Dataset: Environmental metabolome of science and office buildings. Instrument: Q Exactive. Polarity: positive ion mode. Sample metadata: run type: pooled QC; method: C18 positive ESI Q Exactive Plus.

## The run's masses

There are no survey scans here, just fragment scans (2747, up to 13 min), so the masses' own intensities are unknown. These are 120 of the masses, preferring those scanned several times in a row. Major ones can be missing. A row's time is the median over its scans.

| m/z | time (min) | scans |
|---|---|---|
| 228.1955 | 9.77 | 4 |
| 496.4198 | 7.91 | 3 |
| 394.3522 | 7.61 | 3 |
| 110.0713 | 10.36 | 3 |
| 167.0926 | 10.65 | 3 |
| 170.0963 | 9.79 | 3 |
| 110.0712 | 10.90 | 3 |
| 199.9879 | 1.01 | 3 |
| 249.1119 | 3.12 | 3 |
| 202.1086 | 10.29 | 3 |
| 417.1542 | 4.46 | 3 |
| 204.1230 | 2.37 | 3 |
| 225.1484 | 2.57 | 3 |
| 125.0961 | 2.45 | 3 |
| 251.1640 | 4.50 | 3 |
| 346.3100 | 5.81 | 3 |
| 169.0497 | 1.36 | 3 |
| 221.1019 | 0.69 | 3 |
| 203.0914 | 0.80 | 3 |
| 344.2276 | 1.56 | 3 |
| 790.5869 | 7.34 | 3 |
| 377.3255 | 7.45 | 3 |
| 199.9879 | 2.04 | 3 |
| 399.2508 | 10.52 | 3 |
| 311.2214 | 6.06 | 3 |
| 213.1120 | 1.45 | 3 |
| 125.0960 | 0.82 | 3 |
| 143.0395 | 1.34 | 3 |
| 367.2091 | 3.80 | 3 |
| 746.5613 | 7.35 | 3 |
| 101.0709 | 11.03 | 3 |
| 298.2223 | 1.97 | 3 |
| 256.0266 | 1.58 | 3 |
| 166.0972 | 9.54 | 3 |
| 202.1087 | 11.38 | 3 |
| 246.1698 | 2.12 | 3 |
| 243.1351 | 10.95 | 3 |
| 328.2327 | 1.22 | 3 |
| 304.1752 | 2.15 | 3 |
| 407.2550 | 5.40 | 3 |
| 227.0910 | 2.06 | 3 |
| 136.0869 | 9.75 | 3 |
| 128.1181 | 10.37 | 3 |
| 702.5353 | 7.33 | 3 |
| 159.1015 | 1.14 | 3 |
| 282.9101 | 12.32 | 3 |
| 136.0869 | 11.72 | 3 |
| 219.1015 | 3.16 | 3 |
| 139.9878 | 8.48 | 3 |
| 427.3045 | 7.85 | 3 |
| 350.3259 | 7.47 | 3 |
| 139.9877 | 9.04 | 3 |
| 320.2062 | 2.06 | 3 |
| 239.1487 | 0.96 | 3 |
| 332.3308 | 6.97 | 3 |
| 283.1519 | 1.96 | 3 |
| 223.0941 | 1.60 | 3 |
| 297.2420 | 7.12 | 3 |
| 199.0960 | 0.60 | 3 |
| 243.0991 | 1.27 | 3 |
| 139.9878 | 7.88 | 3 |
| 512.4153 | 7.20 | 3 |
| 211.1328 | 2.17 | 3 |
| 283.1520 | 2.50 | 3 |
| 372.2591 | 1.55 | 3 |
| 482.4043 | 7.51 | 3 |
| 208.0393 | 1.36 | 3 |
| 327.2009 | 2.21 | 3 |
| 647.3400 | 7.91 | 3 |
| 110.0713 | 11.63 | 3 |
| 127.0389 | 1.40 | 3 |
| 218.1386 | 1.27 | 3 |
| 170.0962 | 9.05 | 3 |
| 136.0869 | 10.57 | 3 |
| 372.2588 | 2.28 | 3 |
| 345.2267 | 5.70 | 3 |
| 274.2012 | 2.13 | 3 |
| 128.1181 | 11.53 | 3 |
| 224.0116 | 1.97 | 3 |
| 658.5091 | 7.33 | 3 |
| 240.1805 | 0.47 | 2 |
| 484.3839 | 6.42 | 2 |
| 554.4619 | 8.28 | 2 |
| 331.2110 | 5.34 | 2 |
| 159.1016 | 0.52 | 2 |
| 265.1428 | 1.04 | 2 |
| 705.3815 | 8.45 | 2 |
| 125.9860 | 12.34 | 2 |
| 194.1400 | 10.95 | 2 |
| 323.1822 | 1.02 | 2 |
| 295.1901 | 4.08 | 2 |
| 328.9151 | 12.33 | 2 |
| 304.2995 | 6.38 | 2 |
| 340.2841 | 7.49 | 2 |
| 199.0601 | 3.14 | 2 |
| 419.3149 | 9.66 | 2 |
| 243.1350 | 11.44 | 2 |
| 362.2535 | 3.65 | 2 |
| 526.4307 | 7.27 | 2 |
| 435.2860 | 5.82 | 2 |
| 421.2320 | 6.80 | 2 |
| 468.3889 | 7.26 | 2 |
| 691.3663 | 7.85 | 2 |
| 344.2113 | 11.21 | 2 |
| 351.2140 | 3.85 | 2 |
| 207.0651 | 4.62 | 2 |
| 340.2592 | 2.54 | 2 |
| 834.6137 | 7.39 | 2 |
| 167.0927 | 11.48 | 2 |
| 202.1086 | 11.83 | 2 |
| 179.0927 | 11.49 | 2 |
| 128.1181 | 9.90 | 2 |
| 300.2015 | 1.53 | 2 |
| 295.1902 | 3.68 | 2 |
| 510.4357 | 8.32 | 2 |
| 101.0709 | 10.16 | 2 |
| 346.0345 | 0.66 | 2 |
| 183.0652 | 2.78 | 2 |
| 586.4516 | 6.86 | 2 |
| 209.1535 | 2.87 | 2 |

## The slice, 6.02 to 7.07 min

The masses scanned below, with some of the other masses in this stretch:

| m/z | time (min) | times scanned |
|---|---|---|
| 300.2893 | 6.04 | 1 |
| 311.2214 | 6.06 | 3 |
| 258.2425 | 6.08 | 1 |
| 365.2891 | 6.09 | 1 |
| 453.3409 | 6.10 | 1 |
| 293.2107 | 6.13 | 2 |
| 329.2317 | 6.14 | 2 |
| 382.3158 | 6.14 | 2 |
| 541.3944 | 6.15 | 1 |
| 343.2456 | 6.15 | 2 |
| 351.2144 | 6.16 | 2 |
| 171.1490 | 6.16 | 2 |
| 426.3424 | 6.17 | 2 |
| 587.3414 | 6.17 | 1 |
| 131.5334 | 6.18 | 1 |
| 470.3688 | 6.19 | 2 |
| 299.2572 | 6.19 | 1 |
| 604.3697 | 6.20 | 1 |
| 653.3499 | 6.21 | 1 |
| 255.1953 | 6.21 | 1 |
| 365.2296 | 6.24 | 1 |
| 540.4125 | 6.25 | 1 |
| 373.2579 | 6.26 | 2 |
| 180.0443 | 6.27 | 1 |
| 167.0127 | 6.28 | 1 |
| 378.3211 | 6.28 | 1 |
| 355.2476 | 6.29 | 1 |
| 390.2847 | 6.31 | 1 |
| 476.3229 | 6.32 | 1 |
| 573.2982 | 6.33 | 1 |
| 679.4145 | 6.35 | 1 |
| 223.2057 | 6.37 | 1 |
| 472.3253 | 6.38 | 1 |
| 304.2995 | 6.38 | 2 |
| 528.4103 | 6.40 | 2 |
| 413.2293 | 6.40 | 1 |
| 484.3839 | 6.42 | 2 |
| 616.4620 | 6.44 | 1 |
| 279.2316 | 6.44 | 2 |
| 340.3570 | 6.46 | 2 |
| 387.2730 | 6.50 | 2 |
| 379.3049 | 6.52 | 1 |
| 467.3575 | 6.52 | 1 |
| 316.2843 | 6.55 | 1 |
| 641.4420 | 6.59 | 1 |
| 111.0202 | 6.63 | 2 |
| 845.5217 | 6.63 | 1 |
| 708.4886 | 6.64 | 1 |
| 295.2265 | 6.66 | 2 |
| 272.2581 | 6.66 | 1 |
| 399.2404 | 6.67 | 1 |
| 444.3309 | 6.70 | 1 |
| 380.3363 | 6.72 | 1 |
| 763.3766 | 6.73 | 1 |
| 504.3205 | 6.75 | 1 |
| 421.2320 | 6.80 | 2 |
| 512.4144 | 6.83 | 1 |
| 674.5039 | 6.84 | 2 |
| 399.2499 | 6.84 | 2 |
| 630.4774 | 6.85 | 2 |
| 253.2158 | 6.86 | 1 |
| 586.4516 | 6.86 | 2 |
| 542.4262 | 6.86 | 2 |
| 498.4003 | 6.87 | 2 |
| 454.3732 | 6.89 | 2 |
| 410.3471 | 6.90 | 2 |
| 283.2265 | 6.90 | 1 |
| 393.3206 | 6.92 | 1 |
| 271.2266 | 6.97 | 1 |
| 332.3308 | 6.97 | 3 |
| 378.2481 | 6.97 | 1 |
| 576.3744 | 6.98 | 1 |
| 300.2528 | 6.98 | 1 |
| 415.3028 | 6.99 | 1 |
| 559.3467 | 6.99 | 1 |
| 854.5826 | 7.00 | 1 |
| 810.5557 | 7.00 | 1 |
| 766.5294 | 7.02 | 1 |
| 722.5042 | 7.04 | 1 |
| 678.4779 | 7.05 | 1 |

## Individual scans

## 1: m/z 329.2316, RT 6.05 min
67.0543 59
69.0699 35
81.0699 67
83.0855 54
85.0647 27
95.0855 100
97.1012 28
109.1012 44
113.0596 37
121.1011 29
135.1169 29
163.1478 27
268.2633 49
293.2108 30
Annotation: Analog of FA 18:2;O; mass difference +31.9898, +O2. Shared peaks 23, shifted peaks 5. Ion C18H33O5+, neutral C18H32O5. The formula is firmer than the structure.
Peaks: 67.0543 C5H7+; 69.0699 C5H9+; 81.0699 C6H9+; 83.0855 C6H11+; 85.0647 C5H9O+; 95.0855 C7H11+; 97.1012 C7H13+; 109.1012 C8H13+; 113.0596 C6H9O2+; 121.1011 C9H13+; 135.1169 C10H15+ loss of C8H18O5; 163.1478 C12H19+ loss of C6H14O5; 293.2108 C18H29O3+ loss of 2 H2O

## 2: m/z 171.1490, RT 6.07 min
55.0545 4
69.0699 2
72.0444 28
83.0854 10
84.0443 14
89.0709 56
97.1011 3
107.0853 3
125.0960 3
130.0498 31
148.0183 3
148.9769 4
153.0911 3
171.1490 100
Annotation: Ion C9H19N2O+, likely [M+H]+ of C9H18N2O; structure open.
Peaks: 55.0545 C4H7+ loss of C5H12N2O; 69.0699 C5H9+ loss of C4H10N2O; 72.0444 C3H6NO+ loss of C6H13N; 83.0854 C6H11+ loss of C3H8N2O; 84.0443 C4H6NO+ loss of C5H13N; 89.0709 C3H9N2O+ loss of C6H10; 97.1011 C7H13+ loss of C2H6N2O; 107.0853 C8H11+; 125.0960 C8H13O+ loss of CH6N2; 171.1490 C9H19N2O+ precursor
Possible structures for C9H18N2O [M+H]+ (probability): 3-Cyclohexyl-1,1-dimethylurea, CN(C)C(=O)NC1CCCCC1: 14%; none of these: 86%

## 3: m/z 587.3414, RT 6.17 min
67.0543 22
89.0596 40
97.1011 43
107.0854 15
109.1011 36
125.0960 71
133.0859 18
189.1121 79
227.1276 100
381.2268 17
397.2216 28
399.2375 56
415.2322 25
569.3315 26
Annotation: Tentative composition C30H51O11+.
Peaks: 67.0543 C5H7+; 89.0596 C4H9O2+; 97.1011 C7H13+; 107.0854 C8H11+; 109.1011 C8H13+; 125.0960 C8H13O+; 133.0859 C6H13O3+; 189.1121 C9H17O4+; 227.1276 C12H19O4+; 381.2268 C21H33O6+; 397.2216 C21H33O7+ loss of C9H18O4; 399.2375 C21H35O7+ loss of C9H16O4; 415.2322 C21H35O8+ loss of C9H16O3; 569.3315 C30H49O10+ loss of H2O

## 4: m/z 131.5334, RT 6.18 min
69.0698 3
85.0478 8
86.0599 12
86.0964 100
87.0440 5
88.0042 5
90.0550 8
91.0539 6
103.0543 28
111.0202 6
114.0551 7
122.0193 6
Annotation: No confident match or formula.

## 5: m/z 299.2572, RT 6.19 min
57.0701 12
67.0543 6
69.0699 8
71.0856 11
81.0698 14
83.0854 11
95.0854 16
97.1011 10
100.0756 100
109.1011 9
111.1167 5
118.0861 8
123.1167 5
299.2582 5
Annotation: Composition C18H35O3+; not identified further. Much of the strong signal is not assigned to this ion.

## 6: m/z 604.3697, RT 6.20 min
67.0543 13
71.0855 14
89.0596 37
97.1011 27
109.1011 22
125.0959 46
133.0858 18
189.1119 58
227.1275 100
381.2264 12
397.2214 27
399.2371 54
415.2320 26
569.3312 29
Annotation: Tentative composition C30H54NO11+.
Peaks: 67.0543 C5H7+; 71.0855 C5H11+; 89.0596 C4H9O2+; 97.1011 C7H13+; 109.1011 C8H13+; 125.0959 C8H13O+; 133.0858 C6H13O3+; 189.1119 C9H17O4+; 227.1275 C12H19O4+; 381.2264 C21H33O6+; 397.2214 C21H33O7+; 399.2371 C21H35O7+; 415.2320 C21H35O8+ loss of C9H19NO3; 569.3312 C30H49O10+ loss of H2O + NH3

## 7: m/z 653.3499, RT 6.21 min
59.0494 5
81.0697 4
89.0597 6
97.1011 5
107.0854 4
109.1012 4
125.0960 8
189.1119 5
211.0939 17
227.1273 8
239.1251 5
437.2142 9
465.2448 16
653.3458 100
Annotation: By mass alone: 125.0960 C8H13O+, 109.1012 C8H13+, 107.0854 C8H11+, 97.1011 C7H13+, 89.0597 C4H9O2+, 81.0697 C6H9+, 59.0494 C3H7O+. Formula candidates: C32H54NaO12+ 0.27.

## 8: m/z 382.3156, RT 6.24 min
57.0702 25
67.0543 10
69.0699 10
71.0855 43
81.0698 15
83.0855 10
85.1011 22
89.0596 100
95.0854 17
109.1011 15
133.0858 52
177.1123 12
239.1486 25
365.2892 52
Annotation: [M+NH4]+ of C19H40O6; a weak lead is 3,6,9,12,15-Pentaoxatetracosan-1-ol, CCCCCCCCCOCCOCCOCCOCCOCCO or something close to it. Likely class: Organooxygen compounds.
Peaks: 57.0702 C4H9+; 67.0543 C5H7+; 69.0699 C5H9+; 71.0855 C5H11+; 81.0698 C6H9+; 83.0855 C6H11+; 85.1011 C6H13+; 89.0596 C4H9O2+; 95.0854 C7H11+; 109.1011 C8H13+; 133.0858 C6H13O3+; 177.1123 C8H17O4+; 239.1486 C10H23O6+ loss of C9H21N; 365.2892 C19H41O6+ loss of NH3
Possible structures for C19H40O6 [M+NH4]+ (probability): 3,6,9,12,15-Pentaoxatetracosan-1-ol, CCCCCCCCCOCCOCCOCCOCCOCCO: 31%; CC(C)CCCCCCOCCOCCOCCOCCOCCO: 6%; CCC(C)CCCCCOCCOCCOCCOCCOCCO: 5%; none of these: 58%

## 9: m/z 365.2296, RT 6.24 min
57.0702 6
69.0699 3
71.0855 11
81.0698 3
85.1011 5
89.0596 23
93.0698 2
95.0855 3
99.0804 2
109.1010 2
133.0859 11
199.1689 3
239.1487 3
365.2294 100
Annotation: Ion C19H34NaO5+, likely [M+Na]+ of C19H34O5; structure open.
Peaks: 57.0702 C4H9+; 69.0699 C5H9+; 71.0855 C5H11+; 81.0698 C6H9+; 85.1011 C6H13+; 93.0698 C7H9+; 95.0855 C7H11+; 99.0804 C6H11O+; 109.1010 C8H13+; 199.1689 C12H23O2+ loss of C7H11NaO3; 365.2294 C19H34NaO5+ precursor

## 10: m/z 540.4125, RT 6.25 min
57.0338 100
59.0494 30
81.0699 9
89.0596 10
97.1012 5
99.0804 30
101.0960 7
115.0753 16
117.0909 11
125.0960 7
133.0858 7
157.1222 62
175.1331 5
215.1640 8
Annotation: Ion C27H58NO9+, likely [M+NH4]+ of C27H54O9; structure open.
Peaks: 57.0338 C3H5O+; 59.0494 C3H7O+; 81.0699 C6H9+; 89.0596 C4H9O2+; 97.1012 C7H13+; 99.0804 C6H11O+; 101.0960 C6H13O+; 115.0753 C6H11O2+; 117.0909 C6H13O2+; 125.0960 C8H13O+; 133.0858 C6H13O3+; 157.1222 C9H17O2+; 175.1331 C9H19O3+; 215.1640 C12H23O3+
Possible structures for C27H54O9 [M+NH4]+ (probability): C=CCOCC(C)OCC(C)OCC(C)OCC(C)OCC(C)OCC(C)OCC(C)OCC(C)O (in silico): 9%; C=CCOC(C)COC(C)COC(C)COC(C)COC(C)COC(C)COC(C)COC(C)CO (in silico): 6%; CCC(C)(C)C(=O)OCCCOCCCOCCCOCCCOCCCOCCCOCCCO: 4%; none of these: 81%

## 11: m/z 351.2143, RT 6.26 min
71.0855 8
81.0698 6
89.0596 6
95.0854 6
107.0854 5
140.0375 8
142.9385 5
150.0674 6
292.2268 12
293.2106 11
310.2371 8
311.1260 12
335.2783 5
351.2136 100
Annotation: Tentative composition C18H32NaO5+.
Peaks: 71.0855 C5H11+; 81.0698 C6H9+; 95.0854 C7H11+; 107.0854 C8H11+; 150.0674 C9H10O2+•; 293.2106 C18H29O3+; 351.2136 C18H32NaO5+ precursor

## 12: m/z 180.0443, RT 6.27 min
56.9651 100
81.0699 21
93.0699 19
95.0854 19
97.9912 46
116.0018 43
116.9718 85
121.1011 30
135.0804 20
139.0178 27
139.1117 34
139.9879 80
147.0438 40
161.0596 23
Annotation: Not annotated.

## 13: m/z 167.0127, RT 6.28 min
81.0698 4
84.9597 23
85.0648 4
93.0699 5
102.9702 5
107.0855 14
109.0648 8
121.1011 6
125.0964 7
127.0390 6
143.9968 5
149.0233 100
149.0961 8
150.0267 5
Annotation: Likely inorganic or metal-containing ion. This scan alone may not settle the call.

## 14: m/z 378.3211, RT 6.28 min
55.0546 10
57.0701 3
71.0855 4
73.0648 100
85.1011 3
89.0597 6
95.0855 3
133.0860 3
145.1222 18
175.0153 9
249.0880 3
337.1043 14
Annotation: Tentative composition C20H44NO5+.
Peaks: 55.0546 C4H7+; 73.0648 C4H9O+; 145.1222 C8H17O2+

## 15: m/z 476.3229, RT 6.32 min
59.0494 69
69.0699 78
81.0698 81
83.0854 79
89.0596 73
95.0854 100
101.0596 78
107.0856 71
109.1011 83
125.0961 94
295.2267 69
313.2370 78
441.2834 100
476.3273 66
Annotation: Ion C24H46NO8+, likely [M+NH4]+ of C24H42O8; structure open. This scan alone may not settle the call.
Peaks: 59.0494 C3H7O+; 69.0699 C5H9+; 81.0698 C6H9+; 83.0854 C6H11+; 89.0596 C4H9O2+; 95.0854 C7H11+; 101.0596 C5H9O2+; 107.0856 C8H11+; 109.1011 C8H13+; 125.0961 C8H13O+; 295.2267 C18H31O3+ loss of C6H15NO5; 313.2370 C18H33O4+ loss of C6H13NO4; 441.2834 C24H41O7+ loss of H2O + NH3

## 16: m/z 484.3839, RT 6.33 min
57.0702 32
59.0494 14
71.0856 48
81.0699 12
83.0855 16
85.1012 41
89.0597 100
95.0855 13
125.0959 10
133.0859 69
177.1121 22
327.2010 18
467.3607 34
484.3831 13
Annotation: [M+NH4]+ of C24H50O8; a weak lead is CCCCCCCCCCOCCOCCOCCOCCOCCOCCOCCO or something close to it. Likely class: Organooxygen compounds.
Peaks: 57.0702 C4H9+; 59.0494 C3H7O+; 71.0856 C5H11+; 81.0699 C6H9+; 83.0855 C6H11+; 85.1012 C6H13+; 89.0597 C4H9O2+; 95.0855 C7H11+; 125.0959 C8H13O+; 133.0859 C6H13O3+; 177.1121 C8H17O4+; 327.2010 C14H31O8+ loss of C10H23N; 484.3831 C24H54NO8+ precursor

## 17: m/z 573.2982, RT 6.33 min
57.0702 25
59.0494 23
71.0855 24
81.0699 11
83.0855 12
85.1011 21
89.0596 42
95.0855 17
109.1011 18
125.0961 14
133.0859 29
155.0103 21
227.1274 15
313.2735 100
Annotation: By mass alone: 133.0859 C6H13O3+, 125.0961 C8H13O+, 109.1011 C8H13+, 95.0855 C7H11+, 89.0596 C4H9O2+, 85.1011 C6H13+, 83.0855 C6H11+, 81.0699 C6H9+, 71.0855 C5H11+, 59.0494 C3H7O+, 57.0702 C4H9+. Formula candidates: C32H46O7P+ 0.10.

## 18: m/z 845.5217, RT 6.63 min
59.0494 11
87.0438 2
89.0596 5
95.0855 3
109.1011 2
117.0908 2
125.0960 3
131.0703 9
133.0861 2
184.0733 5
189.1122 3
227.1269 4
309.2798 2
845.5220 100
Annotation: By mass alone: 133.0861 C6H13O3+, 131.0703 C6H11O3+, 125.0960 C8H13O+, 117.0908 C6H13O2+, 109.1011 C8H13+, 95.0855 C7H11+, 89.0596 C4H9O2+, 87.0438 C4H7O2+, 59.0494 C3H7O+.

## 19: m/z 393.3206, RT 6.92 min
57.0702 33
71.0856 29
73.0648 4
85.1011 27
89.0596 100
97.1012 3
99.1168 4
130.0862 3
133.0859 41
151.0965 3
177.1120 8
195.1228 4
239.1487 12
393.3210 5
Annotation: Likely 2-[2-[2-[2-(2-undecoxyethoxy)ethoxy]ethoxy]ethoxy]ethanol, CCCCCCCCCCCOCCOCCOCCOCCOCCO or a close isomer (C21H44O6, [M+H]+). Likely class: Organooxygen compounds.
Peaks: 57.0702 C4H9+; 71.0856 C5H11+; 85.1011 C6H13+; 239.1487 C10H23O6+ loss of C11H22; 393.3210 C21H45O6+ precursor

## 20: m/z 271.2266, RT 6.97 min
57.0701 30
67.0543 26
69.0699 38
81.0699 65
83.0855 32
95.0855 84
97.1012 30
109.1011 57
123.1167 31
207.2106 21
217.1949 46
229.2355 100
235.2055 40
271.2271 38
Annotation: Composition C16H31O3+; not identified further.
Peaks: 57.0701 C4H9+; 67.0543 C5H7+; 69.0699 C5H9+; 81.0699 C6H9+ loss of C10H22O3; 83.0855 C6H11+ loss of C10H20O3; 95.0855 C7H11+ loss of C9H20O3; 97.1012 C7H13+ loss of C9H18O3; 109.1011 C8H13+ loss of C8H18O3; 123.1167 C9H15+ loss of C7H16O3; 207.2106 C15H27+ loss of CH2O2 + H2O; 217.1949 C16H25+ loss of 3 H2O; 235.2055 C16H27O+ loss of 2 H2O; 271.2271 C16H31O3+ precursor
Possible structures for C16H30O3 [M+H]+ (probability): 3-hydroxy-oxacycloheptadecan-2-one, O=C1OCCCCCCCCCCCCCCC1O: 7%; none of these: 93%

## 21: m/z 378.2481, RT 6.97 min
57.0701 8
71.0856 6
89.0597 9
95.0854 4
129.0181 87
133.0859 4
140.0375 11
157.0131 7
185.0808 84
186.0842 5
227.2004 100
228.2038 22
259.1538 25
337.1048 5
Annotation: Likely Tributyl citrate, CCCCOC(=O)CC(O)(CC(=O)OCCCC)C(=O)OCCCC or a close isomer (C18H32O7, [M+NH4]+). This scan alone may not settle the call.
Peaks: 57.0701 C4H9+; 71.0856 C5H11+; 89.0597 C4H9O2+; 95.0854 C7H11+; 129.0181 C5H5O4+; 157.0131 C6H5O5+; 185.0808 C9H13O4+; 227.2004 C14H27O2+ loss of C4H9NO5; 259.1538 C13H23O5+ loss of C5H13NO2
Possible structures for C18H32O7 [M+NH4]+ (probability): Tributyl citrate, CCCCOC(=O)CC(O)(CC(=O)OCCCC)C(=O)OCCCC: 48%; tris(2-methylpropyl) 2-hydroxypropane-1,2,3-tricarboxylate, CC(C)COC(=O)CC(O)(CC(=O)OCC(C)C)C(=O)OCC(C)C: 8%; CCCCOC(=O)CC(O)(CC(=O)OCC(C)C)C(=O)OCC(C)C: 3%; none of these: 41%

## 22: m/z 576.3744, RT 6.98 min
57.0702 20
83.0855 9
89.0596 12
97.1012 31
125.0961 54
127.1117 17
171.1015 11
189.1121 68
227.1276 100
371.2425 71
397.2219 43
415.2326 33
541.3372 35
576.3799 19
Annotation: Tentative composition C29H54NO10+.
Peaks: 57.0702 C4H9+; 83.0855 C6H11+; 89.0596 C4H9O2+; 97.1012 C7H13+; 125.0961 C8H13O+; 127.1117 C8H15O+; 171.1015 C9H15O3+; 189.1121 C9H17O4+; 227.1276 C12H19O4+; 371.2425 C20H35O6+; 415.2326 C21H35O8+ loss of C8H19NO2; 541.3372 C29H49O9+ loss of H2O + NH3; 576.3799 C29H54NO10+ precursor

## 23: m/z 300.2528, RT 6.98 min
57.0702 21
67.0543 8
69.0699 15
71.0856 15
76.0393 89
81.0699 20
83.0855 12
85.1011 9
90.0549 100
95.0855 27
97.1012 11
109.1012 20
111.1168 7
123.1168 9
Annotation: [M+H]+ of C17H33NO3; a weak lead is Gly-C15:0, CCCCCCCCCCCCCCC(=O)NCC(=O)O or something close to it. Likely class: Carboxylic acids and derivatives.
Peaks: 57.0702 C4H9+; 67.0543 C5H7+; 69.0699 C5H9+; 71.0856 C5H11+; 76.0393 C2H6NO2+; 81.0699 C6H9+; 83.0855 C6H11+; 85.1011 C6H13+; 90.0549 C3H8NO2+; 95.0855 C7H11+; 97.1012 C7H13+; 109.1012 C8H13+ loss of C9H21NO3; 111.1168 C8H15+ loss of C9H19NO3; 123.1168 C9H15+ loss of C8H19NO3

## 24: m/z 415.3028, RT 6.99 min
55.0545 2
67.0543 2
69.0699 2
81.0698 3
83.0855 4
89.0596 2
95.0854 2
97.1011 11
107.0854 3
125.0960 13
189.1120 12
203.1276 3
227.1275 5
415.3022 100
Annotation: Comes out with scan 19, and the two masses fit one molecule, C21H44O6, as [M+H]+ there and [M+Na]+ here. So this ion is probably C21H44NaO6+.
Peaks: 55.0545 C4H7+; 67.0543 C5H7+; 69.0699 C5H9+; 81.0698 C6H9+; 83.0855 C6H11+; 95.0854 C7H11+; 97.1011 C7H13+; 107.0854 C8H11+; 125.0960 C8H13O+; 189.1120 C9H17O4+; 203.1276 C10H19O4+; 415.3022 C21H44NaO6+ precursor

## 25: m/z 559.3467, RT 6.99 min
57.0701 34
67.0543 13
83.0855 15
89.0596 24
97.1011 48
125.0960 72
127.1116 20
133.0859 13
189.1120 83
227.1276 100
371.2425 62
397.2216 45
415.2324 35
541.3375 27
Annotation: Tentative composition C29H51O10+.
Peaks: 57.0701 C4H9+; 67.0543 C5H7+; 83.0855 C6H11+; 89.0596 C4H9O2+; 97.1011 C7H13+; 125.0960 C8H13O+; 127.1116 C8H15O+; 133.0859 C6H13O3+; 189.1120 C9H17O4+; 227.1276 C12H19O4+; 371.2425 C20H35O6+ loss of C9H16O4; 397.2216 C21H33O7+ loss of C8H18O3; 415.2324 C21H35O8+ loss of C8H16O2; 541.3375 C29H49O9+ loss of H2O

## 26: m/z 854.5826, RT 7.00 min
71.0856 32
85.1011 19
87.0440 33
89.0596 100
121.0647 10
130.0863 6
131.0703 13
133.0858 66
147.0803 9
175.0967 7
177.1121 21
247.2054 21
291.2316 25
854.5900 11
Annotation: [M+NH4]+ of C43H80O15; a weak lead is CCCCCCCCCc1ccc(OCCOCCOCCOCCOCCOCCOCCOCCOCCOCCOCCOCCOCCOCCO)cc1 or something close to it. Likely class: Phenol ethers.
Peaks: 71.0856 C5H11+; 85.1011 C6H13+; 87.0440 C4H7O2+; 89.0596 C4H9O2+; 121.0647 C8H9O+; 131.0703 C6H11O3+; 133.0858 C6H13O3+; 147.0803 C10H11O+; 175.0967 C8H15O4+; 177.1121 C8H17O4+; 247.2054 C17H27O+; 291.2316 C19H31O2+; 854.5900 C43H84NO15+ precursor
Possible structures for C43H80O15 [M+NH4]+ (probability): CCCCCCCCCc1ccc(OCCOCCOCCOCCOCCOCCOCCOCCOCCOCCOCCOCCOCCOCCO)cc1: 33%; CCC(C)CCC(CC)c1ccc(OCCOCCOCCOCCOCCOCCOCCOCCOCCOCCOCCOCCOCCOCCO)cc1: 6%; CCCCCCC(C)(C)c1ccc(OCCOCCOCCOCCOCCOCCOCCOCCOCCOCCOCCOCCOCCOCCO)cc1: 4%; none of these: 57%

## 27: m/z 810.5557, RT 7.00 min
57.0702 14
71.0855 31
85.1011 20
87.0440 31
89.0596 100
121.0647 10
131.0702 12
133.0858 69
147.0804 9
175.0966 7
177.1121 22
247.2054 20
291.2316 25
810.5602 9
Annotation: [M+NH4]+ of C41H76O14; a weak lead is CCCCCCCCCc1ccc(OCCOCCOCCOCCOCCOCCOCCOCCOCCOCCOCCOCCOCCO)cc1 or something close to it.
Peaks: 57.0702 C4H9+; 71.0855 C5H11+; 85.1011 C6H13+; 87.0440 C4H7O2+; 89.0596 C4H9O2+; 121.0647 C8H9O+; 131.0702 C6H11O3+; 133.0858 C6H13O3+; 147.0804 C10H11O+; 175.0966 C8H15O4+; 177.1121 C8H17O4+; 247.2054 C17H27O+; 291.2316 C19H31O2+; 810.5602 C41H80NO14+ precursor
Possible structures for C41H76O14 [M+NH4]+ (probability): CCCCCCCCCc1ccc(OCCOCCOCCOCCOCCOCCOCCOCCOCCOCCOCCOCCOCCO)cc1: 23%; CCCCCCC(C)(C)c1ccc(OCCOCCOCCOCCOCCOCCOCCOCCOCCOCCOCCOCCOCCO)cc1: 5%; CCC(C)CCC(CC)c1ccc(OCCOCCOCCOCCOCCOCCOCCOCCOCCOCCOCCOCCOCCO)cc1: 5%; CCCCCC(C)(CC)c1ccc(OCCOCCOCCOCCOCCOCCOCCOCCOCCOCCOCCOCCOCCO)cc1: 3%; none of these: 64%

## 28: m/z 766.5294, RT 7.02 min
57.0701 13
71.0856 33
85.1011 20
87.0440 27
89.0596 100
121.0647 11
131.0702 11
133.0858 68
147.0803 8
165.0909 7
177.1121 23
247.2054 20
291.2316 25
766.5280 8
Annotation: [M+NH4]+ of C39H72O13; a weak lead is CCCCCCCCCc1ccc(OCCOCCOCCOCCOCCOCCOCCOCCOCCOCCOCCOCCO)cc1 or something close to it.
Peaks: 57.0701 C4H9+; 71.0856 C5H11+; 85.1011 C6H13+; 87.0440 C4H7O2+; 89.0596 C4H9O2+; 121.0647 C8H9O+; 131.0702 C6H11O3+; 133.0858 C6H13O3+; 147.0803 C10H11O+; 165.0909 C10H13O2+; 177.1121 C8H17O4+; 247.2054 C17H27O+; 291.2316 C19H31O2+; 766.5280 C39H76NO13+ precursor
Possible structures for C39H72O13 [M+NH4]+ (probability): CCCCCCCCCc1ccc(OCCOCCOCCOCCOCCOCCOCCOCCOCCOCCOCCOCCO)cc1: 33%; CCCCCCC(C)(C)c1ccc(OCCOCCOCCOCCOCCOCCOCCOCCOCCOCCOCCOCCO)cc1: 4%; none of these: 63%

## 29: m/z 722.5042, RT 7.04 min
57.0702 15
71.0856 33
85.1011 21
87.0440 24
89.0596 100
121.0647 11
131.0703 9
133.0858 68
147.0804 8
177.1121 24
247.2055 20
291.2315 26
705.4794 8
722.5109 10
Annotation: [M+NH4]+ of C37H68O12; a weak lead is CCCCCCCCCc1ccc(OCCOCCOCCOCCOCCOCCOCCOCCOCCOCCOCCO)cc1 or something close to it. Likely class: Phenol ethers.
Peaks: 57.0702 C4H9+; 71.0856 C5H11+; 85.1011 C6H13+; 87.0440 C4H7O2+; 89.0596 C4H9O2+; 121.0647 C8H9O+; 131.0703 C6H11O3+; 133.0858 C6H13O3+; 147.0804 C10H11O+; 177.1121 C8H17O4+; 247.2055 C17H27O+; 291.2315 C19H31O2+; 705.4794 C37H69O12+ loss of NH3; 722.5109 C37H72NO12+ precursor
Possible structures for C37H68O12 [M+NH4]+ (probability): CCCCCCCCCc1ccc(OCCOCCOCCOCCOCCOCCOCCOCCOCCOCCOCCO)cc1: 37%; CCCCCCC(C)(C)c1ccc(OCCOCCOCCOCCOCCOCCOCCOCCOCCOCCOCCO)cc1: 11%; CCC(C)CCC(CC)c1ccc(OCCOCCOCCOCCOCCOCCOCCOCCOCCOCCOCCO)cc1: 6%; none of these: 46%

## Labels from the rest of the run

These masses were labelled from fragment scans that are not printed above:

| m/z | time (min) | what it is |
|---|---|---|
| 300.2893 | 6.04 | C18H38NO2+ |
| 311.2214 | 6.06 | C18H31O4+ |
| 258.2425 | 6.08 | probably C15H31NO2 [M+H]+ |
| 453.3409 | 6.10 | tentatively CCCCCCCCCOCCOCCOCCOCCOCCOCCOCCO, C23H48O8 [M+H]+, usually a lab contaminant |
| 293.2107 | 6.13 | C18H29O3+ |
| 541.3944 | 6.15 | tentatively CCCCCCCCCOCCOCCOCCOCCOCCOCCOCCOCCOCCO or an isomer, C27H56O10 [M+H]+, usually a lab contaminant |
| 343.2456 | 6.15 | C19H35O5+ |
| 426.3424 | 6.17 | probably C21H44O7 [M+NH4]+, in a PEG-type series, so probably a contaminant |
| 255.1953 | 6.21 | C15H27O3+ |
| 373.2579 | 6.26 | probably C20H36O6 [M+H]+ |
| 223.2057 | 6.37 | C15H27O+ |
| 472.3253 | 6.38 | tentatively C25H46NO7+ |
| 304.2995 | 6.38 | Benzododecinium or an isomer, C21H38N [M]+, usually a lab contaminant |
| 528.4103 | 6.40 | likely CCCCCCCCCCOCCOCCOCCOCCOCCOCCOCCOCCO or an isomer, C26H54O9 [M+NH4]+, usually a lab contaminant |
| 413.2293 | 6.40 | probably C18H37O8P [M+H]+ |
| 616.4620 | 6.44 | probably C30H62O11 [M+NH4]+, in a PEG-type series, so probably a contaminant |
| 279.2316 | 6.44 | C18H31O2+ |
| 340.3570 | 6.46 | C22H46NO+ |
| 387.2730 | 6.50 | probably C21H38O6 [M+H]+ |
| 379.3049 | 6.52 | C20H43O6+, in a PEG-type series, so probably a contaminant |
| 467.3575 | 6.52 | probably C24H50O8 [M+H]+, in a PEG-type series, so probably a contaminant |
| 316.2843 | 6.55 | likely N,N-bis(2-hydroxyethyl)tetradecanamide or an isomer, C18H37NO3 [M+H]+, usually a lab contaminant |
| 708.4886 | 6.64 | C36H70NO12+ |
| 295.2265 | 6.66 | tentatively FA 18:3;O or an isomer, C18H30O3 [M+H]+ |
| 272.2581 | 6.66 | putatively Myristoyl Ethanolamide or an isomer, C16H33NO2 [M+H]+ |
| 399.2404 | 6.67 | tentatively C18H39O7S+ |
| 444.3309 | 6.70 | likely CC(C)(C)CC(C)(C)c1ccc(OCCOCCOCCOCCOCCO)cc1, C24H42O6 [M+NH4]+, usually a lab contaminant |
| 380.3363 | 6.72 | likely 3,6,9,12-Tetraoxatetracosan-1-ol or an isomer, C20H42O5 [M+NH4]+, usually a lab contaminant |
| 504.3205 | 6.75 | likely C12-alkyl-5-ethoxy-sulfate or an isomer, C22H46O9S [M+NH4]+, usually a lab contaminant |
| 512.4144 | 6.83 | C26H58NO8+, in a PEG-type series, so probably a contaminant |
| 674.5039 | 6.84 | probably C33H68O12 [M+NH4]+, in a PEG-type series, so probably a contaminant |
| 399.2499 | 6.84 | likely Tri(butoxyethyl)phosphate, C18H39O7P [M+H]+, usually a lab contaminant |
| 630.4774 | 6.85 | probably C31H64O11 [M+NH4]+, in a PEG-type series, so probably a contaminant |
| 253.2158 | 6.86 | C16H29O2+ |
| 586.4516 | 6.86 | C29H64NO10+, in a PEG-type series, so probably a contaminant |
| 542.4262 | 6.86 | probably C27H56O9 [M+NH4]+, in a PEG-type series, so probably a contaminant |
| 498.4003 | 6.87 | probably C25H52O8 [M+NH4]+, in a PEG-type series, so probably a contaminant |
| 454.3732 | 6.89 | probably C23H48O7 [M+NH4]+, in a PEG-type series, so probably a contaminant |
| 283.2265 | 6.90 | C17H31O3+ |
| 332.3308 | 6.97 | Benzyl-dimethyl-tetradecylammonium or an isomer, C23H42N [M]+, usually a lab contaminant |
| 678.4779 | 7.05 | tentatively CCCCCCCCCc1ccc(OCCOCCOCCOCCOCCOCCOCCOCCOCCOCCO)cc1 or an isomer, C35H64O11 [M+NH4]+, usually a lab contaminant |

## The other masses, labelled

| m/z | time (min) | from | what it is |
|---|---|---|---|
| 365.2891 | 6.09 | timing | probably [M+H]+ of the molecule that gives 382.3158 (tentatively 3,6,9,12,15-Pentaoxatetracosan-1-ol or an isomer), usually a lab contaminant |
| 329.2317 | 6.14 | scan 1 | C18H33O5+ |
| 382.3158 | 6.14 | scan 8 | tentatively 3,6,9,12,15-Pentaoxatetracosan-1-ol or an isomer, C19H40O6 [M+NH4]+, usually a lab contaminant |
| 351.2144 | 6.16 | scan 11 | tentatively C18H32NaO5+ |
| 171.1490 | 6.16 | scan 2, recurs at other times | probably C9H18N2O [M+H]+ (perhaps background, or a peak's tail) |
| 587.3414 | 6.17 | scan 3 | tentatively C30H51O11+ |
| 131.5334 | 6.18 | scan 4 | unassigned |
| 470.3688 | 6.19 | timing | probably [M+NH4]+ of the molecule that gives 453.3409 (tentatively CCCCCCCCCOCCOCCOCCOCCOCCOCCOCCO), usually a lab contaminant |
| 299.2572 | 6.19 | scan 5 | probably C18H35O3+ (the spectrum may be mixed) |
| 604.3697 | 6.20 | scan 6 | tentatively C30H54NO11+ |
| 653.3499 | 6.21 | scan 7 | unassigned |
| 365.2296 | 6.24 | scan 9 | probably C19H34O5 [M+Na]+ |
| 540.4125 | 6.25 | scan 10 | probably C27H54O9 [M+NH4]+ |
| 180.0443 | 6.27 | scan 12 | unassigned |
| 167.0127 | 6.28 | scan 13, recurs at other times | probably an inorganic or metal-containing ion (perhaps background, or a peak's tail) |
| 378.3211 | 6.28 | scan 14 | tentatively C20H44NO5+ |
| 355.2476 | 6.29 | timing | probably [M+H-H2O]+ of the molecule that gives 373.2579 (C20H36O6) |
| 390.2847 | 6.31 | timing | probably [M+NH4]+ of the molecule that gives 373.2579 (C20H36O6) |
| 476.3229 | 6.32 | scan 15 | probably C24H42O8 [M+NH4]+ |
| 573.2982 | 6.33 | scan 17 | unassigned |
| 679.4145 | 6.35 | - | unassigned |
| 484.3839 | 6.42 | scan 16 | tentatively CCCCCCCCCCOCCOCCOCCOCCOCCOCCOCCO or an isomer, C24H50O8 [M+NH4]+, usually a lab contaminant |
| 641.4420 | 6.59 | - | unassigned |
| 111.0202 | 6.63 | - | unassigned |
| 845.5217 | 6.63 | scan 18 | unassigned |
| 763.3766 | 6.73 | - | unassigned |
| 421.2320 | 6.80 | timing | probably [M+Na]+ of the molecule that gives 399.2499 (likely Tri(butoxyethyl)phosphate), usually a lab contaminant |
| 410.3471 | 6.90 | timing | probably [M+NH4]+ of the molecule that gives 393.3206 (C21H44O6), usually a lab contaminant |
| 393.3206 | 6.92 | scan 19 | likely 2-[2-[2-[2-(2-undecoxyethoxy)ethoxy]ethoxy]ethoxy]ethanol or an isomer, C21H44O6 [M+H]+, usually a lab contaminant |
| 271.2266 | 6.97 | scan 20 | C16H31O3+ |
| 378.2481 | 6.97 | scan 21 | likely Tributyl citrate or an isomer, C18H32O7 [M+NH4]+, usually a lab contaminant |
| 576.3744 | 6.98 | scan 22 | tentatively C29H54NO10+ |
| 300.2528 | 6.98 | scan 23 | tentatively Gly-C15:0 or an isomer, C17H33NO3 [M+H]+ |
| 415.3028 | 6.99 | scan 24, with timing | probably [M+Na]+ of the molecule that gives 393.3206 (C21H44O6), usually a lab contaminant |
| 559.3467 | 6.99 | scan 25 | tentatively C29H51O10+ |
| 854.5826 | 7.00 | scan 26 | tentatively CCCCCCCCCc1ccc(OCCOCCOCCOCCOCCOCCOCCOCCOCCOCCOCCOCCOCCOCCO)cc1 or an isomer, C43H80O15 [M+NH4]+, usually a lab contaminant |
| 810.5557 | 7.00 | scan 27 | tentatively CCCCCCCCCc1ccc(OCCOCCOCCOCCOCCOCCOCCOCCOCCOCCOCCOCCOCCO)cc1 or an isomer, C41H76O14 [M+NH4]+, usually a lab contaminant |
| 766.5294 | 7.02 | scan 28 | tentatively CCCCCCCCCc1ccc(OCCOCCOCCOCCOCCOCCOCCOCCOCCOCCOCCOCCO)cc1 or an isomer, C39H72O13 [M+NH4]+, usually a lab contaminant |
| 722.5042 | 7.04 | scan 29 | tentatively CCCCCCCCCc1ccc(OCCOCCOCCOCCOCCOCCOCCOCCOCCOCCOCCO)cc1 or an isomer, C37H68O12 [M+NH4]+, usually a lab contaminant |

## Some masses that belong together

- At 6.10 min, 2 masses probably come from one molecule, tentatively CCCCCCCCCOCCOCCOCCOCCOCCOCCOCCO (C23H48O8), usually a lab contaminant: 453.3409 [M+H]+ and 470.3688 [M+NH4]+.
- At 6.14 min, 2 masses probably come from one molecule, tentatively 3,6,9,12,15-Pentaoxatetracosan-1-ol or an isomer (C19H40O6), usually a lab contaminant: 382.3158 [M+NH4]+ and 365.2891 [M+H]+.
- At 6.26 min, 3 masses probably come from one molecule, C20H36O6: 373.2579 [M+H]+, 390.2847 [M+NH4]+ and 355.2476 [M+H-H2O]+.
- At 6.84 min, 2 masses probably come from one molecule, likely Tri(butoxyethyl)phosphate (C18H39O7P), usually a lab contaminant: 399.2499 [M+H]+ and 421.2320 [M+Na]+.
- At 6.92 min, 3 masses probably come from one molecule, likely 2-[2-[2-[2-(2-undecoxyethoxy)ethoxy]ethoxy]ethoxy]ethanol or an isomer (C21H44O6), usually a lab contaminant: 393.3206 [M+H]+, 415.3028 [M+Na]+ and 410.3471 [M+NH4]+.